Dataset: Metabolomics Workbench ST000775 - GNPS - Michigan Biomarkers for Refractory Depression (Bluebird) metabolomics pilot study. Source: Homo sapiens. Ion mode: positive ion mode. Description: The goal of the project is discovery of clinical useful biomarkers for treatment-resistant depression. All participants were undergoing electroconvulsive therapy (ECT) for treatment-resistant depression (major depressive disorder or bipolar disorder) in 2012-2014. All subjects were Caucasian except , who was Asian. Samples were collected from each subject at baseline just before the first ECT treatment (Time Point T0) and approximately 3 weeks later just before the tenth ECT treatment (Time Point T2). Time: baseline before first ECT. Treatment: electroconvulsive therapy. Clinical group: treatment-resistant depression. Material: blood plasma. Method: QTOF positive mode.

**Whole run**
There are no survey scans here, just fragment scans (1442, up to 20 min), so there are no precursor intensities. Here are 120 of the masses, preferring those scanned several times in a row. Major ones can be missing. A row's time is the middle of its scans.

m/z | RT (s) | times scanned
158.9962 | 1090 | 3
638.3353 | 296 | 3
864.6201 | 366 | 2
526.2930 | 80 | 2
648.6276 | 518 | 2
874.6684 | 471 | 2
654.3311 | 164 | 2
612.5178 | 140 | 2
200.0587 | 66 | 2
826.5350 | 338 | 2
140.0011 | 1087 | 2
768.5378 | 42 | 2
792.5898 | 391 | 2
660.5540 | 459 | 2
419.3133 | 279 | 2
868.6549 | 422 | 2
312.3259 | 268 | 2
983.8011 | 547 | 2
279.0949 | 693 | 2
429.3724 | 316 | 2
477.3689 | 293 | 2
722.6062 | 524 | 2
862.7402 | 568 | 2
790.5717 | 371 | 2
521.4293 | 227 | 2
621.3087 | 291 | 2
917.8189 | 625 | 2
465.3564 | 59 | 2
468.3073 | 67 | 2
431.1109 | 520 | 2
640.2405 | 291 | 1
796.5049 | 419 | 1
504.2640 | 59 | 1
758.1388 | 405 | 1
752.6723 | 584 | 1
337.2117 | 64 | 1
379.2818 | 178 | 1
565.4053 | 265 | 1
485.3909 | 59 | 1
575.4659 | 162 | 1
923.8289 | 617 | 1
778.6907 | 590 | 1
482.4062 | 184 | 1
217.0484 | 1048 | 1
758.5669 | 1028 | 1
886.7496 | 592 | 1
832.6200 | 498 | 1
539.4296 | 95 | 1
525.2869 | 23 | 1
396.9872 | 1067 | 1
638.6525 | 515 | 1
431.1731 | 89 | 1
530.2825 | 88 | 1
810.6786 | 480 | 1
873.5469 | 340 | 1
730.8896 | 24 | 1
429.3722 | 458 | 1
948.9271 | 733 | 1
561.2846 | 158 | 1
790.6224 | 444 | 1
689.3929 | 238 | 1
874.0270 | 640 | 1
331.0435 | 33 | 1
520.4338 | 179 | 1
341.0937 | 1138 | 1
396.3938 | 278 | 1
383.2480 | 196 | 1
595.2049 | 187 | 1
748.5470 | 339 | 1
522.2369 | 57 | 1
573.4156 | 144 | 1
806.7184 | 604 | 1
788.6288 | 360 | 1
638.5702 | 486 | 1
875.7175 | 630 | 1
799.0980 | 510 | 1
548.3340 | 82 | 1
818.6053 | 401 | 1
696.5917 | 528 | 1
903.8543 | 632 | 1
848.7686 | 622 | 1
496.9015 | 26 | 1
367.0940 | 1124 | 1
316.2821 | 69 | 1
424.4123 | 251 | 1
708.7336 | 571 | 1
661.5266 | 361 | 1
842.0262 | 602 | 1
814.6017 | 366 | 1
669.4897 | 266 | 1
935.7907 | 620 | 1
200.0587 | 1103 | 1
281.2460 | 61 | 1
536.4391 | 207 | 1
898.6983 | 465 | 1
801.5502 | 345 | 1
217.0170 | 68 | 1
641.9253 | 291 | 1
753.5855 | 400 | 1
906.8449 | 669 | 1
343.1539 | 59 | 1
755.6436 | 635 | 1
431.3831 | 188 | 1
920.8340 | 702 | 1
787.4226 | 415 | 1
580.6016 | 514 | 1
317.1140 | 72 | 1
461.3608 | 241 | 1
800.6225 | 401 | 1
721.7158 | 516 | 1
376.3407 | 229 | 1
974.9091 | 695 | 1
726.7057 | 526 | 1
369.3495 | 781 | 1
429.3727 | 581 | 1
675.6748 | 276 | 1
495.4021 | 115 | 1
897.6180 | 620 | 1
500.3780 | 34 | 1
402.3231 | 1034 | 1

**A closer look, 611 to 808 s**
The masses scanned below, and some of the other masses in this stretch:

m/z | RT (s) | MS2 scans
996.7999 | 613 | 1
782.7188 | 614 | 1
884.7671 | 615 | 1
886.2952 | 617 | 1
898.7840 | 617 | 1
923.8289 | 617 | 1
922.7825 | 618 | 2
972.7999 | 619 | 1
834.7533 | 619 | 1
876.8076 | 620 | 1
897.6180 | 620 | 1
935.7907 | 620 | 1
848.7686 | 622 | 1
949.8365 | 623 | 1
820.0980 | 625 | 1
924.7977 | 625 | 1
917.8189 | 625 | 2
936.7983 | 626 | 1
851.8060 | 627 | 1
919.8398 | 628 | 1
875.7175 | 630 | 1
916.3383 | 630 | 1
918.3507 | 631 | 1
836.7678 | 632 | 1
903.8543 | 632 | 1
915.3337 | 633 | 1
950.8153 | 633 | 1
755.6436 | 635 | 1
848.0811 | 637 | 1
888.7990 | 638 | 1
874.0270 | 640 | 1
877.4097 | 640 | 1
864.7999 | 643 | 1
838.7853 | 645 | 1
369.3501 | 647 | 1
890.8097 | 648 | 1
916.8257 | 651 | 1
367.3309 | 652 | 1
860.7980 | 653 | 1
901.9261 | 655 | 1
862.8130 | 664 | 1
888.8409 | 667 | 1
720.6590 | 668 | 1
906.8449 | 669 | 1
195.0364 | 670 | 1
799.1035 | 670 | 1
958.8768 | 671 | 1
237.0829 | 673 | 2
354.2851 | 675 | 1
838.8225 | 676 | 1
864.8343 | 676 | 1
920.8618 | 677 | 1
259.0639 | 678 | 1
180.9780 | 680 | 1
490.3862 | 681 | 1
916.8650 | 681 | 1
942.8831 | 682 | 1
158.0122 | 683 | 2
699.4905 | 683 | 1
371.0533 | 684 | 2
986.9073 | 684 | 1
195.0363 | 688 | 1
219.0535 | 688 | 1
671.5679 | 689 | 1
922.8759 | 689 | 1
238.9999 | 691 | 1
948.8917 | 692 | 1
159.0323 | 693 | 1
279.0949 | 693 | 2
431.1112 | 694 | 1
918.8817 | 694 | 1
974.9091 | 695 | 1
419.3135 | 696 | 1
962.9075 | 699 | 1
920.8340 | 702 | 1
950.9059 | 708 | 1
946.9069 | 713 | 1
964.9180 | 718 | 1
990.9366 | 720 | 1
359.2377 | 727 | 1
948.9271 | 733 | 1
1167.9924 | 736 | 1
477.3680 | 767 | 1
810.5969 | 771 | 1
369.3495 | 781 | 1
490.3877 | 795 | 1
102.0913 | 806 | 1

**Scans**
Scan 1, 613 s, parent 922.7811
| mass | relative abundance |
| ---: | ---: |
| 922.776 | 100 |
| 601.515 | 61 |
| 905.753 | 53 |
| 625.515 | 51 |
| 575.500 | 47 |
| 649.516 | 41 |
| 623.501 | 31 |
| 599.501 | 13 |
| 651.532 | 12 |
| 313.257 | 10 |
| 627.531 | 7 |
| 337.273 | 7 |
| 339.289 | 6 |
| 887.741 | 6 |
Precursor ion composition C59H104NO6+; no structure assigned.
Peak formulas, by exact mass: 337.273 = C21H37O3+ | 339.289 = C21H39O3+ | 575.500 = C37H67O4+ | 599.501 = C39H67O4+ | 623.501 = C41H67O4+ | 649.516 = C43H69O4+ | 651.532 = C43H71O4+ | 922.776 = precursor

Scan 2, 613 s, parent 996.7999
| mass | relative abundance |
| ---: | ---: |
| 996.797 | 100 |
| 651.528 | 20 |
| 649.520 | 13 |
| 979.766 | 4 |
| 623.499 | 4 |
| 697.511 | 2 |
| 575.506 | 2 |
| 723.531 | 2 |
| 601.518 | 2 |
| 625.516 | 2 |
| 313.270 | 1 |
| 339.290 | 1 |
Composition C65H106NO6+; not identified further.

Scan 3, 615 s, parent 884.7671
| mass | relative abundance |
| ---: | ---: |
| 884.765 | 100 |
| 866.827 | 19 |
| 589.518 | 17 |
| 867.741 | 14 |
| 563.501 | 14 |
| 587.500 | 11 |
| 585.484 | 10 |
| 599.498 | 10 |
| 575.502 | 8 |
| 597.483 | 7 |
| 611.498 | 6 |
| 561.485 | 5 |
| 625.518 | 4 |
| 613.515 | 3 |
Level 3: TG 53:5 | C56H98O6 | [M+NH4]+.
Peak formulas, by exact mass: 561.485 = C36H65O4+ | 563.501 = C36H67O4+ | 575.502 = C37H67O4+ | 587.500 = C38H67O4+ | 589.518 = C38H69O4+ | 625.518 = C41H69O4+ | 867.741 = C56H99O6+ (loss of NH3) | 884.765 = precursor

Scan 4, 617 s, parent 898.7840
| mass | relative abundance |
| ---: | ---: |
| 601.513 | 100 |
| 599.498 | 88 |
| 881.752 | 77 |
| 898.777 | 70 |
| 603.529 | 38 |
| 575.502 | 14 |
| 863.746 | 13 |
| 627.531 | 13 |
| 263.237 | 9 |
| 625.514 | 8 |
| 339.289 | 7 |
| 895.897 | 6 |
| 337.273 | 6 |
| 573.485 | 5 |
The ion is best explained as C57H104NO6+.
Peak formulas, by exact mass: 263.237 = C18H31O+ | 337.273 = C21H37O3+ | 339.289 = C21H39O3+ | 573.485 = C37H65O4+ | 575.502 = C37H67O4+ | 627.531 = C41H71O4+ | 863.746 = C57H99O5+ (loss of H2O + NH3) | 898.777 = precursor

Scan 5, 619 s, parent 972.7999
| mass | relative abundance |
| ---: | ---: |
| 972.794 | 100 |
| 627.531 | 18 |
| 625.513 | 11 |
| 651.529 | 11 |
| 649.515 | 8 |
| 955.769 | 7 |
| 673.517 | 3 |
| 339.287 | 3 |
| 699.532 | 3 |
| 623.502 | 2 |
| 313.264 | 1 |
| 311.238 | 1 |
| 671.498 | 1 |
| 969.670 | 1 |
Precursor ion composition C63H106NO6+; no structure assigned.
Peak formulas, by exact mass: 311.238 = C22H31O+ | 623.502 = C41H67O4+ | 627.531 = C41H71O4+ | 649.515 = C43H69O4+ | 673.517 = C45H69O4+ | 699.532 = C47H71O4+ | 972.794 = precursor

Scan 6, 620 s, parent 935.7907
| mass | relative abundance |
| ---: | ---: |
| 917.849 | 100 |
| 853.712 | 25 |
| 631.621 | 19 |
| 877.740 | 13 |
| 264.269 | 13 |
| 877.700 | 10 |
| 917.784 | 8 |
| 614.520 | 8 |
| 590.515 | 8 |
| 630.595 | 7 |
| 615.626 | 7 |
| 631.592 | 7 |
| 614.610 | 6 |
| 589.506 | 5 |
Best ion formula, uncertain: C60H104NO6+. The selected precursor is its M+1 isotope peak.

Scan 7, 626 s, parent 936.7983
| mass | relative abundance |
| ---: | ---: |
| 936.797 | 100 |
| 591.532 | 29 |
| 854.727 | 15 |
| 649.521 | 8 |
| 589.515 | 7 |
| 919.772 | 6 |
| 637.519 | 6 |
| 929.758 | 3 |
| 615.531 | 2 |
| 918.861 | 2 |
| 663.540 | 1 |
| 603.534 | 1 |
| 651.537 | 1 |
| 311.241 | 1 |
Composition C60H106NO6+; not identified further.
Peak formulas, by exact mass: 591.532 = C38H71O4+ | 603.534 = C39H71O4+ | 637.519 = C42H69O4+ | 649.521 = C43H69O4+ | 651.537 = C43H71O4+ | 663.540 = C44H71O4+ | 854.727 = C54H96NO6+ (loss of C6H10) | 919.772 = C60H103O6+ (loss of NH3) | 936.797 = precursor

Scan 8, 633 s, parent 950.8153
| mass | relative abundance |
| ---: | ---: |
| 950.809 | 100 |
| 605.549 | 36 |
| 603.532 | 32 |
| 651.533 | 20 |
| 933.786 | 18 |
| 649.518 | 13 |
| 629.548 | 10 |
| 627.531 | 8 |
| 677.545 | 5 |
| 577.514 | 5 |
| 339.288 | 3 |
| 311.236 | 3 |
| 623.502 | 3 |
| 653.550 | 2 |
Lipid: TG 58:7 (C61H104O6, [M+NH4]+).
Peak formulas, by exact mass: 311.236 = C22H31O+ | 339.288 = C21H39O3+ | 603.532 = C39H71O4+ | 605.549 = C39H73O4+ | 623.502 = C41H67O4+ | 627.531 = C41H71O4+ | 629.548 = C41H73O4+ | 649.518 = C43H69O4+ | 651.533 = C43H71O4+ | 653.550 = C43H73O4+ | 933.786 = C61H105O6+ (loss of NH3) | 950.809 = precursor

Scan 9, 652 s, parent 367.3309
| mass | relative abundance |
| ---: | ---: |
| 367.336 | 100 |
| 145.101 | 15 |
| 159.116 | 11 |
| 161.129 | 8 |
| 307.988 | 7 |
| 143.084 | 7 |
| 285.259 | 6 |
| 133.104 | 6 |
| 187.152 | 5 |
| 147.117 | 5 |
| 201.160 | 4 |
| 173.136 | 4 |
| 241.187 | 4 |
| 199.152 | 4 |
Low-mass fragments fit 147.117 C11H15+, 145.101 C11H13+. Candidate ion formulas, none certain: C22H43N2O2+ 0.19.

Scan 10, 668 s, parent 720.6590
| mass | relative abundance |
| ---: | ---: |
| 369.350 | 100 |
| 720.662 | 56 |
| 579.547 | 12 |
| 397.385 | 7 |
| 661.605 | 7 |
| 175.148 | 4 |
Best ion formula, uncertain: C49H86NO2+. This scan alone may not settle the call.
Peak formulas, by exact mass: 175.148 = C13H19+ | 369.350 = C27H45+ | 397.385 = C29H49+ | 579.547 = C41H71O+ | 720.662 = precursor

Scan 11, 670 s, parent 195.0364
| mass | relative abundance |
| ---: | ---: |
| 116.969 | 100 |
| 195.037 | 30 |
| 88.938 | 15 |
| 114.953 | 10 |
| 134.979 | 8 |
Reads as inorganic or metal-containing ion.

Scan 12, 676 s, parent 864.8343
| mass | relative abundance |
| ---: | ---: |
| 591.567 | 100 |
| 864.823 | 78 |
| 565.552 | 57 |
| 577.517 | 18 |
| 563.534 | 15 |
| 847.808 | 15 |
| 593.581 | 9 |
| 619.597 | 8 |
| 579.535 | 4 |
Best ion formula, uncertain: C55H110NO5+. This scan alone may not settle the call.

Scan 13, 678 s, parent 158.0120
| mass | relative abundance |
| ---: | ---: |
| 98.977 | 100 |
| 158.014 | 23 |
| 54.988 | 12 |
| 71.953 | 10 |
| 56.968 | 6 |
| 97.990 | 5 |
Reads as inorganic or metal-containing ion.

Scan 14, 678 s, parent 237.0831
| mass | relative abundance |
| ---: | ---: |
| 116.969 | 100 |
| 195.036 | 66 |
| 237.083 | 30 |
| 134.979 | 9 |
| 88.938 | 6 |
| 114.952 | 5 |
Reads as inorganic or metal-containing ion.

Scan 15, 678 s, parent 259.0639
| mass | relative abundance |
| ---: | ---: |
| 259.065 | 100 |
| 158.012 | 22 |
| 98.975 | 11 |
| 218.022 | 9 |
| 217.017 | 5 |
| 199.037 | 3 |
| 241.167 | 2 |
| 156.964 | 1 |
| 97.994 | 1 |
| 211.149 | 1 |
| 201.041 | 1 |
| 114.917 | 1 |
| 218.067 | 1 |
Likely iron adduct ion: FeC13H17NO+.

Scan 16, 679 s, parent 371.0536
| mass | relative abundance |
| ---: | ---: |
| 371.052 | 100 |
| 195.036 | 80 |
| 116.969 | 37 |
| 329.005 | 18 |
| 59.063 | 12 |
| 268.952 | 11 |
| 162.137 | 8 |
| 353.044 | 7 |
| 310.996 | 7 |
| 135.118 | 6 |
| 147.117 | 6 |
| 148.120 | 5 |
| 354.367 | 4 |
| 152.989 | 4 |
Reads as metal adduct ion.

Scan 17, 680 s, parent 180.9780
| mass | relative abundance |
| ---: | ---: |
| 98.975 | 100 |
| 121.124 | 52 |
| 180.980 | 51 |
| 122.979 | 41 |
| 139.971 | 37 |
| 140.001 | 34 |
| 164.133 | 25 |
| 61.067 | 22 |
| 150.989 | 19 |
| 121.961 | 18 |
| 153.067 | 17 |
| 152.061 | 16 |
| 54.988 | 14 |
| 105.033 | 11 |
Reads as inorganic or metal-containing ion.

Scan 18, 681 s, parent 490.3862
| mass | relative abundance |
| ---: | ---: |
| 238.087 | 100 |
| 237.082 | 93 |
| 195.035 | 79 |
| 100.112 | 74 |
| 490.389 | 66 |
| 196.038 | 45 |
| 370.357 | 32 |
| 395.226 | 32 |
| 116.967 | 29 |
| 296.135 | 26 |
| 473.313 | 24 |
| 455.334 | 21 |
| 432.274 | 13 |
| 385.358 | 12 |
Low-mass fragments fit 100.112 C6H14N+.

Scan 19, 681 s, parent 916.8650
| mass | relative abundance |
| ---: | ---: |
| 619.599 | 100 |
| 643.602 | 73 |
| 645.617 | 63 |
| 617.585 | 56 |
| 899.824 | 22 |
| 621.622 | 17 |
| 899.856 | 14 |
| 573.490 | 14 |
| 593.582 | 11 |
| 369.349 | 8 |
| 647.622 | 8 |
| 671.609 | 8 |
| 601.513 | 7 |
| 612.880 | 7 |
Best ion formula, uncertain: C59H114NO5+.
Peak formulas, by exact mass: 617.585 = C41H77O3+ | 619.599 = C41H79O3+ | 621.622 = C41H81O3+ | 643.602 = C43H79O3+ | 645.617 = C43H81O3+

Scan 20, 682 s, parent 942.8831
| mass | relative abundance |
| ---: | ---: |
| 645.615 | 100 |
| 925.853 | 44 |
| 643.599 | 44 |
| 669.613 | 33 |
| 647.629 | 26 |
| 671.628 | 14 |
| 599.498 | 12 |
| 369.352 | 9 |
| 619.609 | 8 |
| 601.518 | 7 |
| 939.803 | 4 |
Best ion formula, uncertain: C61H116NO5+.
Peak formulas, by exact mass: 369.352 = C27H45+ | 601.518 = C39H69O4+ | 643.599 = C43H79O3+ | 645.615 = C43H81O3+

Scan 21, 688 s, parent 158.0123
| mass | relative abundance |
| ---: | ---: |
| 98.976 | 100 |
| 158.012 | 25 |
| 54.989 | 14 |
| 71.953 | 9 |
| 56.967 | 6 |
Reads as inorganic or metal-containing ion.

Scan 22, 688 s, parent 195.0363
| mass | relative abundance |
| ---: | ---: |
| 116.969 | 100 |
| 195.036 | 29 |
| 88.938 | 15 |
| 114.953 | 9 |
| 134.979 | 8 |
Reads as inorganic or metal-containing ion.

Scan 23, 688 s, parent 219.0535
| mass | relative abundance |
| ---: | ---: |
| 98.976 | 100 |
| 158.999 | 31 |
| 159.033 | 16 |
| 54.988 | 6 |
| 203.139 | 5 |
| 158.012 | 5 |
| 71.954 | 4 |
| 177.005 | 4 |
Reads as metal adduct ion.

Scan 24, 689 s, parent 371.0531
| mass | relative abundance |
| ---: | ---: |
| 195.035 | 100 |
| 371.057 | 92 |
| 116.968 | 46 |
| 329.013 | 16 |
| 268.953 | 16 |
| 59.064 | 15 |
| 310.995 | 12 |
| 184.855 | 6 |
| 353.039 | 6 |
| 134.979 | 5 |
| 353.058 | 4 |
Reads as metal adduct ion.

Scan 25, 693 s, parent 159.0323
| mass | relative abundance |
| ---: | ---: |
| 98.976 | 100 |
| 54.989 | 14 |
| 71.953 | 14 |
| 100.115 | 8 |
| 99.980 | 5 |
Reads as inorganic or metal-containing ion.

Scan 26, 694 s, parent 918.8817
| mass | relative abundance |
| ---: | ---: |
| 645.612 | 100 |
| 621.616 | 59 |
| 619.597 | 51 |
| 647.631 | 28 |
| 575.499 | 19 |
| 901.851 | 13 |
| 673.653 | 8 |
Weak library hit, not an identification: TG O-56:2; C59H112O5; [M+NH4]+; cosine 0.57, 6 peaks.

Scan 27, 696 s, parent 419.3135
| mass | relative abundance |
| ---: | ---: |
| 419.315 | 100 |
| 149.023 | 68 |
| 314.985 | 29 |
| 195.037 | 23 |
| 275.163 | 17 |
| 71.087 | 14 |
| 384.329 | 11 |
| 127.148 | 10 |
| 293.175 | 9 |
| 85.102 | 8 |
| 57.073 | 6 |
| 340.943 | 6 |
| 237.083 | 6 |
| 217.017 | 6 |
Likely Diisononyl phthalate, CC(C)CCCCCCOC(=O)c1ccccc1C(=O)OCCCCCCC(C)C or a close isomer (C26H42O4, [M+H]+).
Candidates for C26H42O4 [M+H]+, with the chance of each: Diisononyl phthalate, CC(C)CCCCCCOC(=O)c1ccccc1C(=O)OCCCCCCC(C)C 26% | Bis(3,5,5-trimethylhexyl) phthalate, CC(CCOC(=O)c1ccccc1C(=O)OCCC(C)CC(C)(C)C)CC(C)(C)C 7% | Dinonyl phthalate, CCCCCCCCCOC(=O)c1ccccc1C(=O)OCCCCCCCCC 4% | other 63%
Peak formulas, by exact mass: 71.087 = C5H11+ | 85.102 = C6H13+ | 127.148 = C9H19+ | 149.023 = C8H5O3+ | 275.163 = C17H23O3+ | 293.175 = C17H25O4+ | 419.315 = precursor

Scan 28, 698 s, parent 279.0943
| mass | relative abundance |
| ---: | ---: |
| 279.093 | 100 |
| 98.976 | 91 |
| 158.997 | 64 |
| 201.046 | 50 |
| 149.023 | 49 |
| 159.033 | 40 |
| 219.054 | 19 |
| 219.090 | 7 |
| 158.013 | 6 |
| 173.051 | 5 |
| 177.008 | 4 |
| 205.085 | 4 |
Composition C18H16OP+; not identified further. Some main peaks are unassigned, so the spectrum may be mixed.

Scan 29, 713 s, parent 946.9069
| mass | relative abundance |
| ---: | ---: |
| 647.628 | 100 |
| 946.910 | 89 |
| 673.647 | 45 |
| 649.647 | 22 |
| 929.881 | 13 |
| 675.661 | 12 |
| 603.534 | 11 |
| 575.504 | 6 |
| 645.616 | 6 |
Composition C61H120NO5+; not identified further.

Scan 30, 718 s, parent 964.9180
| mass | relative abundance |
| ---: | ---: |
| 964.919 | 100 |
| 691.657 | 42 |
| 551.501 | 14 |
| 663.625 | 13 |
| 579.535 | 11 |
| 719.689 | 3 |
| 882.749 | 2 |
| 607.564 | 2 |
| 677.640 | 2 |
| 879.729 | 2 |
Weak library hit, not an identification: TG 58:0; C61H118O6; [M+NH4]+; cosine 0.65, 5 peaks.

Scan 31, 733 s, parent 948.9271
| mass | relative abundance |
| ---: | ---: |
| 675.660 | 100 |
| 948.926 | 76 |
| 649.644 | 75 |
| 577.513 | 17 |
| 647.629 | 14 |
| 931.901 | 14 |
Precursor loses NH3 to 931.901.

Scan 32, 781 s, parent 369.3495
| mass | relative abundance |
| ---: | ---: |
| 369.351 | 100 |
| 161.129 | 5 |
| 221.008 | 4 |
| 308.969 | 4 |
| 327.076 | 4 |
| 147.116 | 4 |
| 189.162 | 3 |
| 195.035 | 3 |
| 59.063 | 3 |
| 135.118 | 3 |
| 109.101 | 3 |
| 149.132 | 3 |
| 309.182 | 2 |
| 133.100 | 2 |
Best ion formula, uncertain: C27H45+.

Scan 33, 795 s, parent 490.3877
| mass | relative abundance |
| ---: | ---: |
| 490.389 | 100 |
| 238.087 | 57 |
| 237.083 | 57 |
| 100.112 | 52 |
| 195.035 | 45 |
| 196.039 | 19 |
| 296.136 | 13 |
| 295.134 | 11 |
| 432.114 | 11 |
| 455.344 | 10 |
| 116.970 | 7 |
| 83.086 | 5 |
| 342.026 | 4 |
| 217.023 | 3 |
Low-mass fragments fit 100.112 C6H14N+, 83.086 C6H11+.

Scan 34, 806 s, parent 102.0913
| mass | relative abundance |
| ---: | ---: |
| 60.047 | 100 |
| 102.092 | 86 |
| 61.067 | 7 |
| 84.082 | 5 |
Best ion formula, uncertain: C5H12NO+. The call may need more than this one scan.

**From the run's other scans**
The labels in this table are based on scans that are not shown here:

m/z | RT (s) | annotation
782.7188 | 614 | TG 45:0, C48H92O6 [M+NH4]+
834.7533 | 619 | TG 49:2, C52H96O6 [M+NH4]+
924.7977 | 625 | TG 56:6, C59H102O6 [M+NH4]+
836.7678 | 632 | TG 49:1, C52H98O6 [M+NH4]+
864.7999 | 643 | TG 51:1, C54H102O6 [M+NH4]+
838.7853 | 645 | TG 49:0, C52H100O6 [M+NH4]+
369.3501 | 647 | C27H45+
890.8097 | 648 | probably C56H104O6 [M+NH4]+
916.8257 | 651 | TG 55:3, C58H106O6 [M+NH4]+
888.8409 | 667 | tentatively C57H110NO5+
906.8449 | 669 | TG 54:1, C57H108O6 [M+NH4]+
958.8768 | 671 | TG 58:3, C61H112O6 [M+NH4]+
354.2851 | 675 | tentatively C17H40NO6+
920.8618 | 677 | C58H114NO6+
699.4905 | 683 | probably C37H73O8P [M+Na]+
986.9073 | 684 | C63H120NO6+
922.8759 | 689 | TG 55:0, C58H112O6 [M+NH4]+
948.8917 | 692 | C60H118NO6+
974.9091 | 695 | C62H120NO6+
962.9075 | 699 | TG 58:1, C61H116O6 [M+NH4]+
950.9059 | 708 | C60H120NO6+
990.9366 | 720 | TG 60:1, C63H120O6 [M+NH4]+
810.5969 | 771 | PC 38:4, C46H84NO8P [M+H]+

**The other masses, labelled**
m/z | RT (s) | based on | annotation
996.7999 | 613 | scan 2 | probably C65H106NO6+
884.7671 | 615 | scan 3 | TG 53:5, C56H98O6 [M+NH4]+
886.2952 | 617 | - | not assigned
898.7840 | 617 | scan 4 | C57H104NO6+
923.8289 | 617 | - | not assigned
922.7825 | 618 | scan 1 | C59H104NO6+
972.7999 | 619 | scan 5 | C63H106NO6+
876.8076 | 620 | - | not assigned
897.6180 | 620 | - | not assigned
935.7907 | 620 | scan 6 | perhaps an isotope peak of C60H104NO6+
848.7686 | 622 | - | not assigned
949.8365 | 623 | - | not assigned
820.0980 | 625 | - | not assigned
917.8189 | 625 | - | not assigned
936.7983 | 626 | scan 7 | C60H106NO6+
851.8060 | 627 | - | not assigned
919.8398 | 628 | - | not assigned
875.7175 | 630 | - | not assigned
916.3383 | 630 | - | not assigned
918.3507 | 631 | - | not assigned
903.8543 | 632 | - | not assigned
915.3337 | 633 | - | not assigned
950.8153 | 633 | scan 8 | TG 58:7, C61H104O6 [M+NH4]+
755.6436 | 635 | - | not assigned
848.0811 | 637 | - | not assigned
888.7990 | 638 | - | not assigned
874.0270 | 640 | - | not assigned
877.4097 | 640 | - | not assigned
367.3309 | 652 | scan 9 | not assigned
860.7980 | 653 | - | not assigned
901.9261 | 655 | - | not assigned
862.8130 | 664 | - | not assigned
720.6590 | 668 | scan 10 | tentatively C49H86NO2+
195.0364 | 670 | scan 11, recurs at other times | probably an inorganic or metal-containing ion (perhaps background, or a peak's tail)
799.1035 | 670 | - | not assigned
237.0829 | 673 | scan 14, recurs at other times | probably an inorganic or metal-containing ion (perhaps background, or a peak's tail)
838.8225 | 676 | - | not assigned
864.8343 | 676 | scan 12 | tentatively C55H110NO5+
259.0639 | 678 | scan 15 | probably an iron adduct ion
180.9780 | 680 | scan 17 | probably an inorganic or metal-containing ion
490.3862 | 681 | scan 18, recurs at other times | not assigned (perhaps background, or a peak's tail)
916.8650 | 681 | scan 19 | tentatively C59H114NO5+
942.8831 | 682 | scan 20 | tentatively C61H116NO5+
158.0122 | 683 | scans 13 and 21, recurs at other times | probably an inorganic or metal-containing ion (perhaps background, or a peak's tail)
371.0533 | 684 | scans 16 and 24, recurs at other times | probably a metal adduct ion (perhaps background, or a peak's tail)
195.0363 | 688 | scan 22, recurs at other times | probably an inorganic or metal-containing ion (perhaps background, or a peak's tail)
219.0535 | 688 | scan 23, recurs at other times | probably a metal adduct ion (perhaps background, or a peak's tail)
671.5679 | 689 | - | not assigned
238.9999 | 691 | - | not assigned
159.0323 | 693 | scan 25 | probably an inorganic or metal-containing ion
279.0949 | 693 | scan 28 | probably C18H16OP+ (the spectrum may be mixed)
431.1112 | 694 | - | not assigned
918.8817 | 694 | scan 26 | not assigned
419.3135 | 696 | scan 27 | likely Diisononyl phthalate or an isomer, C26H42O4 [M+H]+, usually a lab contaminant
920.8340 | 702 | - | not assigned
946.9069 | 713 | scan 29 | probably C61H120NO5+
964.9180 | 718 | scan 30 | not assigned
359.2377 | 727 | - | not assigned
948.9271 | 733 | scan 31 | not assigned
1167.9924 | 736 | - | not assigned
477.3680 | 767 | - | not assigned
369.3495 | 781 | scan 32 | tentatively C27H45+
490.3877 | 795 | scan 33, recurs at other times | not assigned (perhaps background, or a peak's tail)
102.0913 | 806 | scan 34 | tentatively C5H12NO+